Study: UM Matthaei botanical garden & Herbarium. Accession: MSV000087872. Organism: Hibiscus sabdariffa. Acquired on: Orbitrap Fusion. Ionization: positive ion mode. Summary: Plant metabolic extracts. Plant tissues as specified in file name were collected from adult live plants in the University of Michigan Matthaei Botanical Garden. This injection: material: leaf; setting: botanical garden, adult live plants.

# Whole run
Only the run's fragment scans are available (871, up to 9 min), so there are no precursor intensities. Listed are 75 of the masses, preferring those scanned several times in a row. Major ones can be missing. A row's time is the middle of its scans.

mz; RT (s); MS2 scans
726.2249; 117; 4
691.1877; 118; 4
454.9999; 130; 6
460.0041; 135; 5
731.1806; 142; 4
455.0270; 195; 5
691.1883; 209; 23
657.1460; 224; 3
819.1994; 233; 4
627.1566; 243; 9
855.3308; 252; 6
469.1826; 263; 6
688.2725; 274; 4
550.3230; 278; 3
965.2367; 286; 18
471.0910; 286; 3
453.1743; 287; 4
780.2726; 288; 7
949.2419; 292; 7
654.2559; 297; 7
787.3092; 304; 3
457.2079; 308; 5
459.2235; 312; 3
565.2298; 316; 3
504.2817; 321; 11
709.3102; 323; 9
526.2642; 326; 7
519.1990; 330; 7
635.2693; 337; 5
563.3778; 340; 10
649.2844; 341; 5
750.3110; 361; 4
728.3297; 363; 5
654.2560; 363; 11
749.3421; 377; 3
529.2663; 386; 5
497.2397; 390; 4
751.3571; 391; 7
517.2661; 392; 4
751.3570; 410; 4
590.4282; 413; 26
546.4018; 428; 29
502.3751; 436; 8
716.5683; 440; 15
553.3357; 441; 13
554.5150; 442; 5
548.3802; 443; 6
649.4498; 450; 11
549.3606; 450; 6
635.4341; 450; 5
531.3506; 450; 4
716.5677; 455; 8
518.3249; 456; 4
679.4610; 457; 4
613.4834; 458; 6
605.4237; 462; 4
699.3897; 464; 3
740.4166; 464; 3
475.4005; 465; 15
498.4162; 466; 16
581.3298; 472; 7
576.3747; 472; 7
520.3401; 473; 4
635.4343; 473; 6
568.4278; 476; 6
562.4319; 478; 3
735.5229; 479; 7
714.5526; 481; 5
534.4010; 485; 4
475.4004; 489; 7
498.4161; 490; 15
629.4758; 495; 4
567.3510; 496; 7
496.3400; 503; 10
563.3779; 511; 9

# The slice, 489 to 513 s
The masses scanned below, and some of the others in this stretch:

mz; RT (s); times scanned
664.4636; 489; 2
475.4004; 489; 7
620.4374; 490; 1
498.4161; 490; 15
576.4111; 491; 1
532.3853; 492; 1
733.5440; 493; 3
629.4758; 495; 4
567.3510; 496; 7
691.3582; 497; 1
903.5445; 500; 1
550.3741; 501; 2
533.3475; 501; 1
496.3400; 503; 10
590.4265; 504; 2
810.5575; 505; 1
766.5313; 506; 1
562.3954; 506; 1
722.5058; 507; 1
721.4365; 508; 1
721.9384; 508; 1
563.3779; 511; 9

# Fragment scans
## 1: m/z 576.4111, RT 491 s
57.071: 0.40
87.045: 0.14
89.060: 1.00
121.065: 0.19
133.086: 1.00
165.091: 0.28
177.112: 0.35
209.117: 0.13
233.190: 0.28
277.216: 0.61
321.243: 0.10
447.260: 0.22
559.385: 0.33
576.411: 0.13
[M+NH4]+ of C30H54O9; best candidate, uncertain: Anapoe-X-114, CC(C)(C)CC(C)(C)c1ccc(OCCOCCOCCOCCOCCOCCOCCOCCO)cc1. Confidence 0.54.
Assigned peaks:
- m/z 57.071 C4H9+
- m/z 87.045 C4H7O2+
- m/z 89.060 C4H9O2+
- m/z 121.065 C8H9O+
- m/z 133.086 C6H13O3+
- m/z 165.091 C10H13O2+
- m/z 177.112 C8H17O4+
- m/z 209.117 C12H17O3+
- m/z 233.190 C16H25O+
- m/z 277.216 C18H29O2+
- m/z 447.260 C22H39O9+
- m/z 559.385 C30H55O9+ loss of NH3
- m/z 576.411 precursor
Ranked candidates for C30H54O9 [M+NH4]+:
- Anapoe-X-114, CC(C)(C)CC(C)(C)c1ccc(OCCOCCOCCOCCOCCOCCOCCOCCO)cc1 0.54
- CCCCCCCCc1ccc(OCCOCCOCCOCCOCCOCCOCCOCCO)cc1 0.11
- none of these 0.35

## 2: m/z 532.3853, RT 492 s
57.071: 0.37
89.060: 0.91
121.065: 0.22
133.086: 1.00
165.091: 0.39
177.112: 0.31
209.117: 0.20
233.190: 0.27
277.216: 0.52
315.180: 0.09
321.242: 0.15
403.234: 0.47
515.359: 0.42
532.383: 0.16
Likely CC(C)(C)CC(C)(C)c1ccc(OCCOCCOCCOCCOCCOCCOCCO)cc1 (C28H50O8, [M+NH4]+). Confidence 0.79.
Assigned peaks:
- m/z 57.071 C4H9+ (*C(C)(C)C)
- m/z 121.065 C8H9O+
- m/z 165.091 C10H13O2+
- m/z 209.117 C12H17O3+
- m/z 233.190 C16H25O+ (*CCOc1ccc(C(C)(C)CC(C)(C)C)cc1)
- m/z 277.216 C18H29O2+ (*CCOCCOc1ccc(C(C)(C)CC(C)(C)C)cc1)
- m/z 315.180 C16H27O6+
- m/z 403.234 C20H35O8+ (*c1ccc(OCCOCCOCCOCCOCCOCCOCCO)cc1)
- m/z 515.359 C28H51O8+ loss of NH3
- m/z 532.383 precursor
Ranked candidates for C28H50O8 [M+NH4]+:
- CC(C)(C)CC(C)(C)c1ccc(OCCOCCOCCOCCOCCOCCOCCO)cc1 0.79
- none of these 0.21

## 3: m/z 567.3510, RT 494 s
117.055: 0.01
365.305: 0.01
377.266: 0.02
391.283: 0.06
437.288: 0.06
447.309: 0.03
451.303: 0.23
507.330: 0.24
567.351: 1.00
Ion C29H52NaO9+, likely [M+Na]+ of C29H52O9; structure open. Confidence 0.99.
Assigned peaks:
- m/z 377.266 C21H38NaO4+
- m/z 391.283 C22H40NaO4+
- m/z 437.288 C23H42NaO6+
- m/z 451.303 C24H44NaO6+
- m/z 507.330 C27H48NaO7+ loss of C2H4O2
- m/z 567.351 precursor
Ranked candidates for C29H52O9 [M+Na]+:
- CCCCCCCCCCCCC(CCCCC(CC(=O)OC(CO)COC(C)=O)OC(C)=O)OC(C)=O 0.17
- CCCCCCCCCCCCCCC(CCC(CC(=O)OC(CO)COC(C)=O)OC(C)=O)OC(C)=O 0.15
- CCCCCCCCCCCC(CCCCCC(CC(=O)OC(CO)COC(C)=O)OC(C)=O)OC(C)=O 0.12
- CCCCCCCCCCCCCC(CCCC(CC(=O)OC(CO)COC(C)=O)OC(C)=O)OC(C)=O 0.12
- CCCCCCCCCCCCCCC(CCC(CC(=O)OCC(O)COC(C)=O)OC(C)=O)OC(C)=O 0.03
- none of these 0.41

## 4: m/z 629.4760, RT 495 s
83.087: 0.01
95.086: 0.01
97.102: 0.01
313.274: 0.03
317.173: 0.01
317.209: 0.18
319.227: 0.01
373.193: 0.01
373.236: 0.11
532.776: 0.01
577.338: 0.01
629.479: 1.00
Tentative composition C37H66NaO6+.
Assigned peaks:
- m/z 313.274 C19H37O3+
- m/z 317.209 C18H30NaO3+
- m/z 373.236 C21H34NaO4+
- m/z 629.479 precursor

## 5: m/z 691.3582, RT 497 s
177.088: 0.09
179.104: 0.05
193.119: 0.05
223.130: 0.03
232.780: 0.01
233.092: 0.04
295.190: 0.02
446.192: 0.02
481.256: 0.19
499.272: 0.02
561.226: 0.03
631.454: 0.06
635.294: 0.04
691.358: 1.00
Precursor loses C4H8 to 635.294. No formula scored well. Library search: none.

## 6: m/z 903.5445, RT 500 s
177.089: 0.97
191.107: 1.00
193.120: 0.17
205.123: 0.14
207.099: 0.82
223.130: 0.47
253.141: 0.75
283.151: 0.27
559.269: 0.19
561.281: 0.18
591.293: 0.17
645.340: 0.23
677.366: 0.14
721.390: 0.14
No formula scored well. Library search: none.

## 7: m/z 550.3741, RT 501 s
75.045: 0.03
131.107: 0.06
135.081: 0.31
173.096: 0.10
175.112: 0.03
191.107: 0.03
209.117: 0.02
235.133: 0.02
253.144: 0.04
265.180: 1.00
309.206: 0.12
[M+NH4]+ of C31H48O7; best candidate, uncertain: CCCCOCCOCC(O)COc1ccc(C(C)(C)c2ccc(OCC(O)COCCCC)cc2)cc1. Confidence 0.65. Likely class: Benzene and substituted derivatives.
Assigned peaks:
- m/z 131.107 C7H15O2+
- m/z 135.081 C9H11O+
- m/z 173.096 C12H13O+
- m/z 253.144 C14H21O4+
- m/z 265.180 C16H25O3+
- m/z 309.206 C18H29O4+
Ranked candidates for C31H48O7 [M+NH4]+:
- CCCCOCCOCC(O)COc1ccc(C(C)(C)c2ccc(OCC(O)COCCCC)cc2)cc1 0.65
- CC(C)COCCOCC(O)COc1ccc(C(C)(C)c2ccc(OCC(O)COCC(C)C)cc2)cc1 (in silico) 0.03
- none of these 0.32

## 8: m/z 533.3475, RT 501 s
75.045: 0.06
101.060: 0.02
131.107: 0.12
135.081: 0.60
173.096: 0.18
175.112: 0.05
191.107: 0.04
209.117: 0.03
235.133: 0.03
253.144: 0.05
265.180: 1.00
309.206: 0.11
Appears at about the same time as scan 7, and the two masses fit one molecule, C31H48O7, as [M+NH4]+ there and [M+H]+ here. Likely CCCCOCCOCC(O)COc1ccc(C(C)(C)c2ccc(OCC(O)COCCCC)cc2)cc1 (C31H48O7, [M+H]+). Confidence 0.74.
Assigned peaks:
- m/z 75.045 C3H7O2+
- m/z 131.107 C7H15O2+
- m/z 135.081 C9H11O+
- m/z 173.096 C12H13O+
- m/z 175.112 C12H15O+
- m/z 191.107 C12H15O2+
- m/z 253.144 C14H21O4+
- m/z 265.180 C16H25O3+ (*C(C)(C)c1ccc(OCC(O)COCCCC)cc1)
- m/z 309.206 C18H29O4+ (*C(C)(C)c1ccc(OCC(O)COCCOCCCC)cc1)
Ranked candidates for C31H48O7 [M+H]+:
- CCCCOCCOCC(O)COc1ccc(C(C)(C)c2ccc(OCC(O)COCCCC)cc2)cc1 0.74
- none of these 0.26

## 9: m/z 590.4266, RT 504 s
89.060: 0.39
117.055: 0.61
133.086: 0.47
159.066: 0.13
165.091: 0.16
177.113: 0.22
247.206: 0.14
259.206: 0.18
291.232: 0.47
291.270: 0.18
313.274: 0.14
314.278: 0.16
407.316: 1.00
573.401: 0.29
Tentative composition C31H60NO9+. Confidence 0.79.
Assigned peaks:
- m/z 117.055 C5H9O3+
- m/z 159.066 C7H11O4+
- m/z 165.091 C10H13O2+
- m/z 247.206 C17H27O+
- m/z 259.206 C18H27O+
- m/z 291.232 C19H31O2+
- m/z 291.270 C20H35O+
- m/z 313.274 C19H37O3+
- m/z 573.401 C31H57O9+ loss of NH3

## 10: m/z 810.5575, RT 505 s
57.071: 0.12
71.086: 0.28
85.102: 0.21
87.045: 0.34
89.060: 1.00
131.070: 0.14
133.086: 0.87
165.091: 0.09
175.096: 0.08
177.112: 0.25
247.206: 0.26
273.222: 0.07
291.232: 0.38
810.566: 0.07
Tentatively CCCCCCCCCc1ccc(OCCOCCOCCOCCOCCOCCOCCOCCOCCOCCOCCOCCOCCO)cc1 or a related isomer (C41H76O14, [M+NH4]+). Confidence 0.52.
Assigned peaks:
- m/z 57.071 C4H9+
- m/z 71.086 C5H11+
- m/z 85.102 C6H13+
- m/z 87.045 C4H7O2+
- m/z 89.060 C4H9O2+
- m/z 131.070 C6H11O3+
- m/z 133.086 C6H13O3+
- m/z 165.091 C10H13O2+
- m/z 175.096 C8H15O4+
- m/z 177.112 C8H17O4+
- m/z 247.206 C17H27O+
- m/z 273.222 C19H29O+
- m/z 291.232 C19H31O2+
- m/z 810.566 precursor
Ranked candidates for C41H76O14 [M+NH4]+:
- CCCCCCCCCc1ccc(OCCOCCOCCOCCOCCOCCOCCOCCOCCOCCOCCOCCOCCO)cc1 0.23
- CCCCCCC(C)(C)c1ccc(OCCOCCOCCOCCOCCOCCOCCOCCOCCOCCOCCOCCOCCO)cc1 0.05
- CCC(C)CCC(CC)c1ccc(OCCOCCOCCOCCOCCOCCOCCOCCOCCOCCOCCOCCOCCO)cc1 0.05
- CCCCCC(C)(CC)c1ccc(OCCOCCOCCOCCOCCOCCOCCOCCOCCOCCOCCOCCOCCO)cc1 0.03
- none of these 0.64

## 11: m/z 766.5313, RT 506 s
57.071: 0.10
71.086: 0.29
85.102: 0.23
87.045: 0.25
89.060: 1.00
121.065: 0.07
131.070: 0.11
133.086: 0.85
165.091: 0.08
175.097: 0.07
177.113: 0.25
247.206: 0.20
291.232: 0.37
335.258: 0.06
Tentatively CCCCCCCCCc1ccc(OCCOCCOCCOCCOCCOCCOCCOCCOCCOCCOCCOCCO)cc1 or a related isomer (C39H72O13, [M+NH4]+). Confidence 0.52.
Assigned peaks:
- m/z 57.071 C4H9+
- m/z 71.086 C5H11+
- m/z 85.102 C6H13+
- m/z 87.045 C4H7O2+
- m/z 89.060 C4H9O2+
- m/z 121.065 C8H9O+
- m/z 131.070 C6H11O3+
- m/z 133.086 C6H13O3+
- m/z 165.091 C10H13O2+
- m/z 175.097 C8H15O4+
- m/z 177.113 C8H17O4+
- m/z 247.206 C17H27O+
- m/z 291.232 C19H31O2+
- m/z 335.258 C21H35O3+
Ranked candidates for C39H72O13 [M+NH4]+:
- CCCCCCCCCc1ccc(OCCOCCOCCOCCOCCOCCOCCOCCOCCOCCOCCOCCO)cc1 0.33
- CCCCCCC(C)(C)c1ccc(OCCOCCOCCOCCOCCOCCOCCOCCOCCOCCOCCOCCO)cc1 0.04
- none of these 0.63

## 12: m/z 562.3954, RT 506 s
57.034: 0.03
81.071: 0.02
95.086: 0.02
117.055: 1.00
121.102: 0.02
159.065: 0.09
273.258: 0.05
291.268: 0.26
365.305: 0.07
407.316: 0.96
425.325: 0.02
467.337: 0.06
Ion C29H56NO9+, likely [M+NH4]+ of C29H52O9; structure open. Confidence 1.00.
Assigned peaks:
- m/z 117.055 C5H9O3+
- m/z 159.065 C7H11O4+
- m/z 273.258 C20H33+
- m/z 291.268 C20H35O+
- m/z 365.305 C23H41O3+
- m/z 467.337 C27H47O6+
Ranked candidates for C29H52O9 [M+NH4]+:
- CCCCCCCCCCCCCCC(CCC(CC(=O)OC(CO)COC(C)=O)OC(C)=O)OC(C)=O 0.08
- CCCCCCCCCCCCCC(CCCC(CC(=O)OC(CO)COC(C)=O)OC(C)=O)OC(C)=O 0.07
- CCCCCCCCCCCC(CCCCCC(CC(=O)OC(CO)COC(C)=O)OC(C)=O)OC(C)=O 0.05
- CCCCCCCCCCCCC(CCCCC(CC(=O)OC(CO)COC(C)=O)OC(C)=O)OC(C)=O 0.04
- none of these 0.76

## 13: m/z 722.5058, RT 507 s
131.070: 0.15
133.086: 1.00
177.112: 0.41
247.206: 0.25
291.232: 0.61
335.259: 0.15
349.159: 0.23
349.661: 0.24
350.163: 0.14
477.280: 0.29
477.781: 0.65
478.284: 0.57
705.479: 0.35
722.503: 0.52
Tentatively CCCCCCCCCc1ccc(OCCOCCOCCOCCOCCOCCOCCOCCOCCOCCOCCO)cc1 or a related isomer (C37H68O12, [M+NH4]+). Confidence 0.52. Likely class: Phenol ethers.
Assigned peaks:
- m/z 131.070 C6H11O3+
- m/z 133.086 C6H13O3+
- m/z 177.112 C8H17O4+
- m/z 247.206 C17H27O+
- m/z 291.232 C19H31O2+
- m/z 335.259 C21H35O3+
- m/z 705.479 C37H69O12+ loss of NH3
- m/z 722.503 precursor
Ranked candidates for C37H68O12 [M+NH4]+:
- CCCCCCCCCc1ccc(OCCOCCOCCOCCOCCOCCOCCOCCOCCOCCOCCO)cc1 0.39
- CCCCCCC(C)(C)c1ccc(OCCOCCOCCOCCOCCOCCOCCOCCOCCOCCOCCO)cc1 0.05
- CCC(C)CCC(CC)c1ccc(OCCOCCOCCOCCOCCOCCOCCOCCOCCOCCOCCO)cc1 0.05
- CCCCCC(C)(CC)c1ccc(OCCOCCOCCOCCOCCOCCOCCOCCOCCOCCOCCO)cc1 0.04
- none of these 0.47

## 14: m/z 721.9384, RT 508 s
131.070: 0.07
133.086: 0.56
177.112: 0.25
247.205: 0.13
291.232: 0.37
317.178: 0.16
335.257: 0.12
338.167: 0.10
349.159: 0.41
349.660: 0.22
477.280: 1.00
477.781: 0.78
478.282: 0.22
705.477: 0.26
By mass alone: 133.086 C6H13O3+, 131.070 C6H11O3+. Possible markers: 133.086 (polyethylene glycol unit). No formula scored well. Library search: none.

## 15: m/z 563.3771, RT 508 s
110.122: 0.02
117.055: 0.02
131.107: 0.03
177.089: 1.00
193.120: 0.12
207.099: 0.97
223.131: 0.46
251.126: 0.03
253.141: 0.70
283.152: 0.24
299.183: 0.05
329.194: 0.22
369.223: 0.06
Ranked ion formulas (unconfirmed): C27H56NaO10+ 0.50. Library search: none.

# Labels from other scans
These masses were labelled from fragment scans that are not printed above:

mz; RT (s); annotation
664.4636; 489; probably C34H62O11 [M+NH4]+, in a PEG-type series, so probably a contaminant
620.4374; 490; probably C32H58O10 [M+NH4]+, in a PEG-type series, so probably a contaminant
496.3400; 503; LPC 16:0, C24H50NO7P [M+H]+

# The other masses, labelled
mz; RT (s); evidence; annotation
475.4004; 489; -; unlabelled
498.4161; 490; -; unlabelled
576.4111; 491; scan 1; tentatively Anapoe-X-114, C30H54O9 [M+NH4]+, usually a lab contaminant
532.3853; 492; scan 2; likely CC(C)(C)CC(C)(C)c1ccc(OCCOCCOCCOCCOCCOCCOCCO)cc1, C28H50O8 [M+NH4]+, usually a lab contaminant
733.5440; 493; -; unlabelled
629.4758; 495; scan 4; tentatively C37H66NaO6+
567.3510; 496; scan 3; probably C29H52O9 [M+Na]+
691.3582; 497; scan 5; unlabelled
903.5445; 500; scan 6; unlabelled
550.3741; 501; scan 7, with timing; probably [M+NH4]+ of the molecule that gives 533.3475 (C31H48O7), usually a lab contaminant
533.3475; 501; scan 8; likely CCCCOCCOCC(O)COc1ccc(C(C)(C)c2ccc(OCC(O)COCCCC)cc2)cc1, C31H48O7 [M+H]+, usually a lab contaminant
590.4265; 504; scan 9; tentatively C31H60NO9+
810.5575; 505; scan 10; tentatively CCCCCCCCCc1ccc(OCCOCCOCCOCCOCCOCCOCCOCCOCCOCCOCCOCCOCCO)cc1 or an isomer, C41H76O14 [M+NH4]+, usually a lab contaminant
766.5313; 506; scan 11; tentatively CCCCCCCCCc1ccc(OCCOCCOCCOCCOCCOCCOCCOCCOCCOCCOCCOCCO)cc1 or an isomer, C39H72O13 [M+NH4]+, usually a lab contaminant
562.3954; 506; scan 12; probably C29H52O9 [M+NH4]+
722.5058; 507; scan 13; tentatively CCCCCCCCCc1ccc(OCCOCCOCCOCCOCCOCCOCCOCCOCCOCCOCCO)cc1 or an isomer, C37H68O12 [M+NH4]+, usually a lab contaminant
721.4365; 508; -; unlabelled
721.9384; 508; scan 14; unlabelled
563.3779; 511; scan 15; unlabelled

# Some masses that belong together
- At 501 s, 2 masses probably come from one molecule, likely CCCCOCCOCC(O)COc1ccc(C(C)(C)c2ccc(OCC(O)COCCCC)cc2)cc1 (C31H48O7), usually a lab contaminant: 533.3475 [M+H]+ and 550.3741 [M+NH4]+.